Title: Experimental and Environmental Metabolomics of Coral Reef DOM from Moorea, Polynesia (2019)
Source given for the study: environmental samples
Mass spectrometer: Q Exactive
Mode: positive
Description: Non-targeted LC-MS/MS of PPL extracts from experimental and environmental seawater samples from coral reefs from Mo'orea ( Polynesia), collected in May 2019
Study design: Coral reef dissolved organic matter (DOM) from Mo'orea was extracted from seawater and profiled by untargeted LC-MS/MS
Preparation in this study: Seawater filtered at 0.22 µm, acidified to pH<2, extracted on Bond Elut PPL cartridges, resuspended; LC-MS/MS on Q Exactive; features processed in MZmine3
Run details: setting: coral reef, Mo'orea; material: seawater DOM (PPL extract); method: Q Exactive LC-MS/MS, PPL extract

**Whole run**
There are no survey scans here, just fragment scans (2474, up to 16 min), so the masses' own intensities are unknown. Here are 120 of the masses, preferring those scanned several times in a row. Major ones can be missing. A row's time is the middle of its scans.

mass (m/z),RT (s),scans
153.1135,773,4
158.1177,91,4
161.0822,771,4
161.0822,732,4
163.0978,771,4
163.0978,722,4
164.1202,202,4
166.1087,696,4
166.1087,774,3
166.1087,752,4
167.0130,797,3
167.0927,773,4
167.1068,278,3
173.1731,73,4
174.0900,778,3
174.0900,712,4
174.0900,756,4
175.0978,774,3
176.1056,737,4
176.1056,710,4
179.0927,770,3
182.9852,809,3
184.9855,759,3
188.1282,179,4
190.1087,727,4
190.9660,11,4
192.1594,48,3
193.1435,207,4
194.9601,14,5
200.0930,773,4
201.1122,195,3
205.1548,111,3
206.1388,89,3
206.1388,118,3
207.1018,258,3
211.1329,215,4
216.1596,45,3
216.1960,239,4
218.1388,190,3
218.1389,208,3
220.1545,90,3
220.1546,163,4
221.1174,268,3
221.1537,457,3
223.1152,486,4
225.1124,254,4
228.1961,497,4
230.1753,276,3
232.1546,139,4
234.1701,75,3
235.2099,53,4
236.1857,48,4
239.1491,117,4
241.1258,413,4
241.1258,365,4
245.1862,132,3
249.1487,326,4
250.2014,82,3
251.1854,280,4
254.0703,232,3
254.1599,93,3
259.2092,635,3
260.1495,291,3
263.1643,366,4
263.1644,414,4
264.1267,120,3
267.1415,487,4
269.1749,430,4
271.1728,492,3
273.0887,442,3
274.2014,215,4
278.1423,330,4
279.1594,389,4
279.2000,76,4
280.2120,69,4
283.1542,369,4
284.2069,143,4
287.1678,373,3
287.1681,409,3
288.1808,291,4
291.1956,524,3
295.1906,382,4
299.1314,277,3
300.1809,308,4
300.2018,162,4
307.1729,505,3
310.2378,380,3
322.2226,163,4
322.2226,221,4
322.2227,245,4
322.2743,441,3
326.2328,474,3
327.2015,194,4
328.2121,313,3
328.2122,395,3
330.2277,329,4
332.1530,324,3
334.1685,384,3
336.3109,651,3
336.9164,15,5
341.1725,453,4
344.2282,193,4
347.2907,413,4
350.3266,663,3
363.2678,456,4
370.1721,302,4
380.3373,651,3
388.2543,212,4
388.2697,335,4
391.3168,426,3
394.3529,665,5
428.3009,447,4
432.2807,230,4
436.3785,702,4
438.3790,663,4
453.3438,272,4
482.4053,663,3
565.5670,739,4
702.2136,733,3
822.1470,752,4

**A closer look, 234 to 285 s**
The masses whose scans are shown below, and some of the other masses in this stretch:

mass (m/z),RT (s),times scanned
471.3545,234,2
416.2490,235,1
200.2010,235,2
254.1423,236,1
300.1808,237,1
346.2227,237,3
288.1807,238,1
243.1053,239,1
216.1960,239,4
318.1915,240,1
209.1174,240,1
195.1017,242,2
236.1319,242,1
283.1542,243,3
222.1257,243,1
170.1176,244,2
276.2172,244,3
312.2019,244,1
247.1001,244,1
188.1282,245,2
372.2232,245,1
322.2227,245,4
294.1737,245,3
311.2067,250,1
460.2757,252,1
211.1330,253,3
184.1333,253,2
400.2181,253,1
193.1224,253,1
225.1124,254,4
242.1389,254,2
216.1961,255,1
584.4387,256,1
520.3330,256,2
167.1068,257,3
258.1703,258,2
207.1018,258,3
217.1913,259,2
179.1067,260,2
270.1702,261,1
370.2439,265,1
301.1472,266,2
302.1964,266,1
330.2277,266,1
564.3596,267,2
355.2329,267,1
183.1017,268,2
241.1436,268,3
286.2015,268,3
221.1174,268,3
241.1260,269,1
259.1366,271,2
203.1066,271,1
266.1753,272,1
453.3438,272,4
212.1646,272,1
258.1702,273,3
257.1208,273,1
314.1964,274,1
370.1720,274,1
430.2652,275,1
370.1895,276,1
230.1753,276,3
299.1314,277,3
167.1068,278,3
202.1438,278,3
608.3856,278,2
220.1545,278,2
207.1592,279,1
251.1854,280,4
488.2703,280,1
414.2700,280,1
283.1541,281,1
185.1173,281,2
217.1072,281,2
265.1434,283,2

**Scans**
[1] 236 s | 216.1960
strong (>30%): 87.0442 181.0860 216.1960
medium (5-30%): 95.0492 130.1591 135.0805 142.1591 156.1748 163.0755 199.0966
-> Ion formula probably C12H26NO2+.
Peaks:
  m/z 87.0442 C4H7O2+
  m/z 95.0492 C6H7O+
  m/z 130.1591 C8H20N+
  m/z 142.1591 C9H20N+
  m/z 156.1748 C10H22N+
  m/z 216.1960 precursor
Candidates for C12H25NO2 [M+H]+, with the chance of each:
  2-(dibutylamino)ethyl acetate, CCCCN(CCCC)CCOC(C)=O (in silico) 0.13
  something else 0.87

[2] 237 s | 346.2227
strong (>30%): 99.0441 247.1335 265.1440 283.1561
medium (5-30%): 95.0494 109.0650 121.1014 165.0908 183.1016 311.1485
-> C17H32NO6+; most likely C17H28O6 as [M+NH4]+. No structure assigned.
Peaks:
  m/z 95.0494 C6H7O+
  m/z 99.0441 C5H7O2+
  m/z 109.0650 C7H9O+
  m/z 121.1014 C9H13+
  m/z 165.0908 C10H13O2+
  m/z 183.1016 C10H15O3+
  m/z 247.1335 C15H19O3+
  m/z 265.1440 C15H21O4+

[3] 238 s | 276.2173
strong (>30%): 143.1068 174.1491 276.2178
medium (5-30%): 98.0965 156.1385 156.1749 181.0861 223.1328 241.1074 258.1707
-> Ion formula probably C14H30NO4+.
Peaks:
  m/z 98.0965 C6H12N+
  m/z 143.1068 C8H15O2+
  m/z 156.1385 C9H18NO+
  m/z 156.1749 C10H22N+
  m/z 174.1491 C9H20NO2+
  m/z 276.2178 precursor

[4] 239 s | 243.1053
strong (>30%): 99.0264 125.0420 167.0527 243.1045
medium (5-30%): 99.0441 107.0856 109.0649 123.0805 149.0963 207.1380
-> Ion formula probably C12H19O3S+.
Peaks:
  m/z 99.0264 C5H7S+
  m/z 99.0441 C5H7O2+
  m/z 107.0856 C8H11+
  m/z 109.0649 C7H9O+
  m/z 123.0805 C8H11O+
  m/z 125.0420 C7H9S+
  m/z 149.0963 C10H13O+
  m/z 167.0527 C9H11OS+
  m/z 243.1045 precursor

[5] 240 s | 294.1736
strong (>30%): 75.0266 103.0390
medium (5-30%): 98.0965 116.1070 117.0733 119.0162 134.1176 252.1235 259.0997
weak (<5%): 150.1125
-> Formula candidates: C13H28NO4S+, score 0.64. The first would be C13H27NO4S as [M+H]+. Assuming C13H28NO4S+: assigned ions: 134.1176 C6H16NO2+, 119.0162 C4H7O2S+, 117.0733 C6H13S+, 116.1070 C6H14NO+, 103.0390 C4H7O3+, 98.0965 C6H12N+, 75.0266 C3H7S+.

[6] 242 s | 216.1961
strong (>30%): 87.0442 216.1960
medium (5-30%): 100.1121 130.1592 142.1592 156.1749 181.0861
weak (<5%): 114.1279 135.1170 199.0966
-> C12H26NO2+; most likely C12H25NO2 as [M+H]+. No structure assigned.
Peaks:
  m/z 87.0442 C4H7O2+
  m/z 100.1121 C6H14N+
  m/z 130.1592 C8H20N+
  m/z 142.1592 C9H20N+
  m/z 156.1749 C10H22N+
  m/z 216.1960 precursor
Candidates for C12H25NO2 [M+H]+, with the chance of each:
  2-(dibutylamino)ethyl acetate, CCCCN(CCCC)CCOC(C)=O (in silico) 0.19
  something else 0.81

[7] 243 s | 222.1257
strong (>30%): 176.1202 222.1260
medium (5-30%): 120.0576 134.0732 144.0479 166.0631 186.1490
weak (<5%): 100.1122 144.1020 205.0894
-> C10H21ClNO2+; most likely C10H20ClNO2 as [M+H]+. No structure assigned.
Peaks:
  m/z 100.1122 C6H14N+
  m/z 120.0576 C5H11ClN+
  m/z 134.0732 C6H13ClN+
  m/z 144.1020 C7H14NO2+
  m/z 166.0631 C6H13ClNO2+
  m/z 176.1202 C9H19ClN+
  m/z 186.1490 C10H20NO2+
  m/z 222.1260 precursor

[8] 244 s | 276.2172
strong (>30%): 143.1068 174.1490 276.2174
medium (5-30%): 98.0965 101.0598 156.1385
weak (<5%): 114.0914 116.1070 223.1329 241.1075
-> Ion formula probably C14H30NO4+.
Peaks:
  m/z 98.0965 C6H12N+
  m/z 101.0598 C5H9O2+
  m/z 116.1070 C6H14NO+
  m/z 143.1068 C8H15O2+
  m/z 156.1385 C9H18NO+
  m/z 174.1490 C9H20NO2+
  m/z 276.2174 precursor

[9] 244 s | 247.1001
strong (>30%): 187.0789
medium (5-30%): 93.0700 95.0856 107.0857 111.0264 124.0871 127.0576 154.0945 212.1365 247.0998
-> Ion formula probably C11H19O4S+.
Peaks:
  m/z 93.0700 C7H9+
  m/z 95.0856 C7H11+
  m/z 107.0857 C8H11+
  m/z 111.0264 C6H7S+
  m/z 127.0576 C7H11S+
  m/z 187.0789 C9H15O2S+
  m/z 247.0998 precursor

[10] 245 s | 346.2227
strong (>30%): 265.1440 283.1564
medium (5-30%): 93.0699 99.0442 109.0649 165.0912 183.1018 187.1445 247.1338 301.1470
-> C17H32NO6+; most likely C17H28O6 as [M+NH4]+. No structure assigned.
Peaks:
  m/z 93.0699 C7H9+
  m/z 99.0442 C5H7O2+
  m/z 109.0649 C7H9O+
  m/z 165.0912 C10H13O2+
  m/z 183.1018 C10H15O3+
  m/z 247.1338 C15H19O3+
  m/z 265.1440 C15H21O4+

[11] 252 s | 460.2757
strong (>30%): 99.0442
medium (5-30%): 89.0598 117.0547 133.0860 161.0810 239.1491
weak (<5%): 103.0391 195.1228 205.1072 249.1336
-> C19H42NO11+; most likely C19H38O11 as [M+NH4]+. No structure assigned.
Peaks:
  m/z 89.0598 C4H9O2+
  m/z 99.0442 C5H7O2+
  m/z 117.0547 C5H9O3+
  m/z 133.0860 C6H13O3+
  m/z 161.0810 C7H13O4+
  m/z 205.1072 C9H17O5+
  m/z 239.1491 C10H23O6+

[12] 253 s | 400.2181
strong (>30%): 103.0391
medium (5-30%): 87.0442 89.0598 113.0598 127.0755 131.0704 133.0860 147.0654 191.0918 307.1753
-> Ion formula probably C16H34NO10+.
Peaks:
  m/z 87.0442 C4H7O2+
  m/z 89.0598 C4H9O2+
  m/z 103.0391 C4H7O3+
  m/z 113.0598 C6H9O2+
  m/z 127.0755 C7H11O2+
  m/z 131.0704 C6H11O3+
  m/z 133.0860 C6H13O3+
  m/z 147.0654 C6H11O4+
  m/z 191.0918 C8H15O5+
  m/z 307.1753 C14H27O7+

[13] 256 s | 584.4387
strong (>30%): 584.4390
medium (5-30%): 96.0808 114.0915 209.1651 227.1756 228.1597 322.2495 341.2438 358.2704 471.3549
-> [M+H]+ of C30H57N5O6, probably NCCCCCC(=O)NCCCCCC(=O)NCCCCCC(=O)NCCCCCC(=O)NCCCCCC(=O)O.
Peaks:
  m/z 96.0808 C6H10N+
  m/z 114.0915 C6H12NO+ (*C(=O)CCCCCN)
  m/z 209.1651 C12H21N2O+
  m/z 227.1756 C12H23N2O2+ (*C(=O)CCCCCNC(=O)CCCCCN)
  m/z 228.1597 C12H22NO3+ (*CCCCCC(=O)NCCCCCC(=O)O)
  m/z 322.2495 C18H32N3O2+
  m/z 341.2438 C18H33N2O4+ (*CCCCCC(=O)NCCCCCC(=O)NCCCCCC(=O)O)
  m/z 358.2704 C18H36N3O4+ (*NCCCCCC(=O)NCCCCCC(=O)NCCCCCC(=O)O)
  m/z 471.3549 C24H47N4O5+ (*NCCCCCC(=O)NCCCCCC(=O)NCCCCCC(=O)NCCCCCC(=O)O)
  m/z 584.4390 precursor
Candidates for C30H57N5O6 [M+H]+, with the chance of each:
  NCCCCCC(=O)NCCCCCC(=O)NCCCCCC(=O)NCCCCCC(=O)NCCCCCC(=O)O 0.80
  something else 0.20

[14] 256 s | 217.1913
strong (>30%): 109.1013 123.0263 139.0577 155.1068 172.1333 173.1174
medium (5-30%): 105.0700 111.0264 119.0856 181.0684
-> The ion at 109.1013 would be the monomer if this is a proton-bound dimer. Losses from the precursor: C2H7N to 172.1333. Small ions: 172.1333 C9H18NO2+, 109.1013 C8H13+.

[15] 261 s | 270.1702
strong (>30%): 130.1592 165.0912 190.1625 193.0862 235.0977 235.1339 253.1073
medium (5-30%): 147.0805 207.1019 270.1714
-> Ion formula probably C14H24NO4+.
Peaks:
  m/z 147.0805 C10H11O+
  m/z 165.0912 C10H13O2+
  m/z 193.0862 C11H13O3+
  m/z 207.1019 C12H15O3+
  m/z 235.1339 C14H19O3+
  m/z 270.1714 precursor

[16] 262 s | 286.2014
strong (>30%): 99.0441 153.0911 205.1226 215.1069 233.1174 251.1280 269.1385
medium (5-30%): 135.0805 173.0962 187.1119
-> Ion formula probably C15H28NO4+. Much of the strong signal is not assigned to this ion.

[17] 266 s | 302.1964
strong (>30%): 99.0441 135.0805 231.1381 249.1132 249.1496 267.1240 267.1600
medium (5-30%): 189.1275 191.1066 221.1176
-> C15H28NO5+; most likely C15H24O5 as [M+NH4]+. No structure assigned.
Peaks:
  m/z 99.0441 C5H7O2+
  m/z 135.0805 C9H11O+
  m/z 189.1275 C13H17O+
  m/z 191.1066 C12H15O2+
  m/z 221.1176 C13H17O3+
  m/z 231.1381 C15H19O2+
  m/z 249.1496 C15H21O3+
  m/z 267.1600 C15H23O4+

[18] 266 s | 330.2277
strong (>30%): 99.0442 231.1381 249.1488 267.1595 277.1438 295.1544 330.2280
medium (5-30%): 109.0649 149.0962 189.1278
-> C17H32NO5+; most likely C17H28O5 as [M+NH4]+. No structure assigned.
Peaks:
  m/z 99.0442 C5H7O2+
  m/z 109.0649 C7H9O+
  m/z 149.0962 C10H13O+
  m/z 231.1381 C15H19O2+
  m/z 249.1488 C15H21O3+
  m/z 267.1595 C15H23O4+
  m/z 330.2280 precursor

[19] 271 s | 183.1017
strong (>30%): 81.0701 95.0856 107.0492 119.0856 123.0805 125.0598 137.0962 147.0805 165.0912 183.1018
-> The ion is C10H15O3+.
Peaks:
  m/z 81.0701 C6H9+
  m/z 95.0856 C7H11+
  m/z 107.0492 C7H7O+
  m/z 119.0856 C9H11+
  m/z 123.0805 C8H11O+
  m/z 125.0598 C7H9O2+
  m/z 137.0962 C9H13O+
  m/z 147.0805 C10H11O+
  m/z 165.0912 C10H13O2+
  m/z 183.1018 precursor

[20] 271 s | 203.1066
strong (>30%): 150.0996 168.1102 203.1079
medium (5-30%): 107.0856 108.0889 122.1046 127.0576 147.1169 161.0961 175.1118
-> Ion formula probably C13H15O2+. Much of the strong signal is not assigned to this ion.

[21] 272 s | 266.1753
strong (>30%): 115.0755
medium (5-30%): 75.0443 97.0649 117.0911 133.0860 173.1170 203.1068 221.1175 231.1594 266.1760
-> The ion is C15H24NO3+.
Peaks:
  m/z 75.0443 C3H7O2+
  m/z 97.0649 C6H9O+
  m/z 115.0755 C6H11O2+
  m/z 117.0911 C6H13O2+
  m/z 173.1170 C9H17O3+
  m/z 203.1068 C13H15O2+
  m/z 221.1175 C13H17O3+
  m/z 266.1760 precursor

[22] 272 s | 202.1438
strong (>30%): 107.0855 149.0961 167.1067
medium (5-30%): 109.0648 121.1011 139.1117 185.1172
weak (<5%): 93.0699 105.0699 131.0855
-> C10H20NO3+; most likely C10H16O3 as [M+NH4]+. No structure assigned. Class: Lactones.
Peaks:
  m/z 107.0855 C8H11+
  m/z 109.0648 C7H9O+
  m/z 121.1011 C9H13+
  m/z 139.1117 C9H15O+
  m/z 149.0961 C10H13O+
  m/z 167.1067 C10H15O2+
  m/z 185.1172 C10H17O3+
Candidates for C10H16O3 [M+NH4]+, with the chance of each:
  CC(=O)CCCCC1CCC(=O)O1 (in silico) 0.17
  CC(=O)CCC1CC(=O)OC1(C)C 0.03
  6,6-dimethyl-5-(2-oxopropyl)oxan-2-one, CC(=O)CC1CCC(=O)OC1(C)C 0.03
  something else 0.77

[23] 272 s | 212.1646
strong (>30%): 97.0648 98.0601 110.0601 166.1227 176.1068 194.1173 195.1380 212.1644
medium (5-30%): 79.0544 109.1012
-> The ion is C12H22NO2+.
Peaks:
  m/z 79.0544 C6H7+
  m/z 97.0648 C6H9O+
  m/z 98.0601 C5H8NO+
  m/z 109.1012 C8H13+
  m/z 110.0601 C6H8NO+
  m/z 166.1227 C10H16NO+
  m/z 195.1380 C12H19O2+
  m/z 212.1644 precursor

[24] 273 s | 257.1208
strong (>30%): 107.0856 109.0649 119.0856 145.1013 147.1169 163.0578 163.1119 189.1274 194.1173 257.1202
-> Ion formula probably C13H21O3S+.
Peaks:
  m/z 107.0856 C8H11+
  m/z 109.0649 C7H9O+
  m/z 119.0856 C9H11+
  m/z 145.1013 C11H13+
  m/z 147.1169 C11H15+
  m/z 163.0578 C10H11S+
  m/z 163.1119 C11H15O+
  m/z 189.1274 C13H17O+
  m/z 257.1202 precursor

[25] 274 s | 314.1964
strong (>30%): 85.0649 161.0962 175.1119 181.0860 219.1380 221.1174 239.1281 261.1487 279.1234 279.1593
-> The ion is C16H28NO5+.
Peaks:
  m/z 85.0649 C5H9O+
  m/z 161.0962 C11H13O+
  m/z 181.0860 C10H13O3+
  m/z 219.1380 C14H19O2+
  m/z 221.1174 C13H17O3+
  m/z 239.1281 C13H19O4+
  m/z 261.1487 C16H21O3+
  m/z 279.1593 C16H23O4+

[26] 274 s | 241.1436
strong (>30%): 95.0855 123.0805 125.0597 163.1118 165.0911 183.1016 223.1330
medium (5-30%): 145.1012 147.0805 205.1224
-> C13H21O4+; most likely C13H20O4 as [M+H]+. No structure assigned.
Peaks:
  m/z 95.0855 C7H11+
  m/z 123.0805 C8H11O+
  m/z 125.0597 C7H9O2+
  m/z 145.1012 C11H13+
  m/z 147.0805 C10H11O+
  m/z 163.1118 C11H15O+
  m/z 165.0911 C10H13O2+
  m/z 183.1016 C10H15O3+
  m/z 205.1224 C13H17O2+
  m/z 223.1330 C13H19O3+
Candidates for C13H20O4 [M+H]+, with the chance of each:
  CC(=O)CC1CCC2OC3CC2(COC3C)O1 0.14
  something else 0.86

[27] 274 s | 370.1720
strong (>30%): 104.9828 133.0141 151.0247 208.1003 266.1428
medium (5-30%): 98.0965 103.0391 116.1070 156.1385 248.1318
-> Small ions: 156.1385 C9H18NO+, 116.1070 C6H14NO+, 103.0391 C4H7O3+, 98.0965 C6H12N+. Formula candidates: C15H32NO5S2+, score 0.17.

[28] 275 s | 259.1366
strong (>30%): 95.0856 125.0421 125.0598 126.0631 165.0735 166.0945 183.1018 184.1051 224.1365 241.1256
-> Losses from the precursor: H2O to 241.1256, C2H5NO2 to 184.1051. Small ions: 125.0598 C7H9O2+, 95.0856 C7H11+.

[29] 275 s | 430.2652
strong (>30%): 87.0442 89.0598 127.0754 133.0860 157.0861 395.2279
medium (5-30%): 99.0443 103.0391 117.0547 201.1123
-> C18H40NO10+; most likely C18H36O10 as [M+NH4]+. No structure assigned.
Peaks:
  m/z 87.0442 C4H7O2+
  m/z 89.0598 C4H9O2+
  m/z 99.0443 C5H7O2+
  m/z 103.0391 C4H7O3+
  m/z 117.0547 C5H9O3+
  m/z 127.0754 C7H11O2+
  m/z 133.0860 C6H13O3+
  m/z 157.0861 C8H13O3+
  m/z 201.1123 C10H17O4+
  m/z 395.2279 C18H35O9+

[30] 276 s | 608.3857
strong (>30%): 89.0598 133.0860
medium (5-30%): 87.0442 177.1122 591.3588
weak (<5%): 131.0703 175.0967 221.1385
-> Tentative: HO-PEG13-OH (C26H54O14, [M+NH4]+), C(COCCOCCOCCOCCOCCOCCOCCOCCOCCO)OCCOCCOCCO, or a close isomer.
Peaks:
  m/z 87.0442 C4H7O2+
  m/z 89.0598 C4H9O2+
  m/z 133.0860 C6H13O3+
  m/z 177.1122 C8H17O4+
  m/z 221.1385 C10H21O5+

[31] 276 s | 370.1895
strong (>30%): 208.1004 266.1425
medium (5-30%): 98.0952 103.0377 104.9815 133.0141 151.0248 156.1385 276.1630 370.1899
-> Small ions: 156.1385 C9H18NO+. Formula candidates: C15H32NO7S+, score 0.23.

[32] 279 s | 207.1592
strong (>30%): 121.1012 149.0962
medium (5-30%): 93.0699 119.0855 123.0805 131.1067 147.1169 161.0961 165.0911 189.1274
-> C10H23O4+; most likely C10H22O4 as [M+H]+. No structure assigned. Much of the strong signal is not assigned to this ion.

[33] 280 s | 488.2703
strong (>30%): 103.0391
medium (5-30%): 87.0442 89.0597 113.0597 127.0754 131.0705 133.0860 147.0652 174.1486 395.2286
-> C20H42NO12+; most likely C20H38O12 as [M+NH4]+. No structure assigned. Class: Carboxylic acids and derivatives.
Peaks:
  m/z 87.0442 C4H7O2+
  m/z 89.0597 C4H9O2+
  m/z 103.0391 C4H7O3+
  m/z 113.0597 C6H9O2+
  m/z 127.0754 C7H11O2+
  m/z 131.0705 C6H11O3+
  m/z 133.0860 C6H13O3+
  m/z 147.0652 C6H11O4+
  m/z 174.1486 C9H20NO2+
  m/z 395.2286 C18H35O9+
Candidates for C20H38O12 [M+NH4]+, with the chance of each:
  COC(=O)CCOCCOCCOCCOCCOCCOCCOCCOCC(=O)O 0.24
  CC(=O)OCCOCCOCCOCCOCCOCCOCCOCCOCC(=O)O 0.17
  O=CCOCCOCCOCCOCCOCCOCCOCCOCCOCC(=O)O (in silico) 0.03
  something else 0.56

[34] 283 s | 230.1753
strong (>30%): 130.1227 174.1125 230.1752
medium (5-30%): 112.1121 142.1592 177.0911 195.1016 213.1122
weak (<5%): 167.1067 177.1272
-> [M+H]+ of C12H23NO3, probably Icaridin, CCC(C)OC(=O)N1CCCCC1CCO.
Peaks:
  m/z 112.1121 C7H14N+
  m/z 130.1227 C7H16NO+ (*N1CCCCC1CCO)
  m/z 142.1592 C9H20N+
  m/z 167.1067 C10H15O2+
  m/z 174.1125 C8H16NO3+ (*OC(=O)N1CCCCC1CCO)
  m/z 177.1272 C12H17O+
  m/z 230.1752 precursor
Candidates for C12H23NO3 [M+H]+, with the chance of each:
  Icaridin, CCC(C)OC(=O)N1CCCCC1CCO 0.79
  something else 0.21

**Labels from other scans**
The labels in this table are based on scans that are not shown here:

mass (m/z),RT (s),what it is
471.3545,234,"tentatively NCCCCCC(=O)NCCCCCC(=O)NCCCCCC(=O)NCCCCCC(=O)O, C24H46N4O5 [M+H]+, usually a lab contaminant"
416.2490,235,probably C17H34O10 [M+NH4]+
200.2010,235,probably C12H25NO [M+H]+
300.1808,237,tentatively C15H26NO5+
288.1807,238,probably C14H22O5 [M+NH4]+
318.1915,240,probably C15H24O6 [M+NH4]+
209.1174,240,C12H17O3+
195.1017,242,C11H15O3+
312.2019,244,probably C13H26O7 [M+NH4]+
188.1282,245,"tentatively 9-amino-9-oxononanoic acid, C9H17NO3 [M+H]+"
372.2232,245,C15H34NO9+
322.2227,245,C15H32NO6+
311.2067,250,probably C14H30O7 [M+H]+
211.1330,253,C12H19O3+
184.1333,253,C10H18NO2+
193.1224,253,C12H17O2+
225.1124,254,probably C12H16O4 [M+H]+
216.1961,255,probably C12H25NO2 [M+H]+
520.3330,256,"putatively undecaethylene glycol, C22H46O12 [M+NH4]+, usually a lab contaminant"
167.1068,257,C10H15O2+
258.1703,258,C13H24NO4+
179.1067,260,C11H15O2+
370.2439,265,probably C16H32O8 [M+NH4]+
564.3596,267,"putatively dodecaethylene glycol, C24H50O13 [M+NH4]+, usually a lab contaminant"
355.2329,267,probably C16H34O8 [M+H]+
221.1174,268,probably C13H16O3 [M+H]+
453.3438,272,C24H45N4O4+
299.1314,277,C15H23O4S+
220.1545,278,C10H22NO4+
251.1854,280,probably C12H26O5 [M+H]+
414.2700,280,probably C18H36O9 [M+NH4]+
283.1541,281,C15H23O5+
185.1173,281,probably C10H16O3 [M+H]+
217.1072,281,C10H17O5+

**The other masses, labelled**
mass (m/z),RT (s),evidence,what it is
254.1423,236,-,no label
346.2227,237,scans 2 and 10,probably C17H28O6 [M+NH4]+
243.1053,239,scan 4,tentatively C12H19O3S+
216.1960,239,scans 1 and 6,probably C12H25NO2 [M+H]+
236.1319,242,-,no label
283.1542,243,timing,probably [M+H-H2O]+ of the molecule that gives 318.1915 (C15H24O6)
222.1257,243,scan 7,probably C10H20ClNO2 [M+H]+
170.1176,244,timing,probably [M+H-H2O]+ of the molecule that gives 188.1282 (tentatively 9-amino-9-oxononanoic acid)
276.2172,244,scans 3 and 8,tentatively C14H30NO4+
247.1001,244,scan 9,tentatively C11H19O4S+
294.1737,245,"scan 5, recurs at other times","no label (perhaps background, or a peak's tail)"
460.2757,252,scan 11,probably C19H38O11 [M+NH4]+
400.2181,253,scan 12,tentatively C16H34NO10+
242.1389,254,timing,probably [M+NH4]+ of the molecule that gives 225.1124 (C12H16O4)
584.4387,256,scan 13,"likely NCCCCCC(=O)NCCCCCC(=O)NCCCCCC(=O)NCCCCCC(=O)NCCCCCC(=O)O, C30H57N5O6 [M+H]+, usually a lab contaminant"
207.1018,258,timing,probably [M+H-H2O]+ of the molecule that gives 225.1124 (C12H16O4)
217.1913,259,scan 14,no label
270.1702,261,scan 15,tentatively C14H24NO4+
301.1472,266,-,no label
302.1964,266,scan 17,probably C15H24O5 [M+NH4]+
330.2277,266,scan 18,probably C17H28O5 [M+NH4]+
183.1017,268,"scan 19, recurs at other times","C10H15O3+ (perhaps background, or a peak's tail)"
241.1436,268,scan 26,probably C13H20O4 [M+H]+
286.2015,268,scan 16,tentatively C15H28NO4+ (the spectrum may be mixed)
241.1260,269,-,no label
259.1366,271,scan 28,no label
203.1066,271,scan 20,tentatively C13H15O2+ (the spectrum may be mixed)
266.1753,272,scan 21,C15H24NO3+
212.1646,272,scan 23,C12H22NO2+
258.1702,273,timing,probably [M+NH4]+ of the molecule that gives 241.1436 (C13H20O4)
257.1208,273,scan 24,tentatively C13H21O3S+
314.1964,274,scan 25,C16H28NO5+
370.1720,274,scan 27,no label
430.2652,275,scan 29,probably C18H36O10 [M+NH4]+
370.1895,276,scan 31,no label
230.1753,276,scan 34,"likely Icaridin, C12H23NO3 [M+H]+"
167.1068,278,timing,probably [M+H-H2O]+ of the molecule that gives 185.1173 (C10H16O3)
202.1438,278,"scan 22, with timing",probably [M+NH4]+ of the molecule that gives 185.1173 (C10H16O3)
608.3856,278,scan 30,"tentatively HO-PEG13-OH or an isomer, C26H54O14 [M+NH4]+, usually a lab contaminant"
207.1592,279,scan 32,probably C10H22O4 [M+H]+ (the spectrum may be mixed)
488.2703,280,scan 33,probably C20H38O12 [M+NH4]+
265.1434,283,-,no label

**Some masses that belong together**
- At 240 s, 2 masses probably come from one molecule, C15H24O6: 318.1915 [M+NH4]+ and 283.1542 [M+H-H2O]+.
- At 245 s, 2 masses probably come from one molecule, tentatively 9-amino-9-oxononanoic acid (C9H17NO3): 188.1282 [M+H]+ and 170.1176 [M+H-H2O]+.
- At 254 s, 3 masses probably come from one molecule, C12H16O4: 225.1124 [M+H]+, 242.1389 [M+NH4]+ and 207.1018 [M+H-H2O]+.
- At 268 s, 2 masses probably come from one molecule, C13H20O4: 241.1436 [M+H]+ and 258.1702 [M+NH4]+.
- At 281 s, 3 masses probably come from one molecule, C10H16O3: 185.1173 [M+H]+, 202.1438 [M+NH4]+ and 167.1068 [M+H-H2O]+.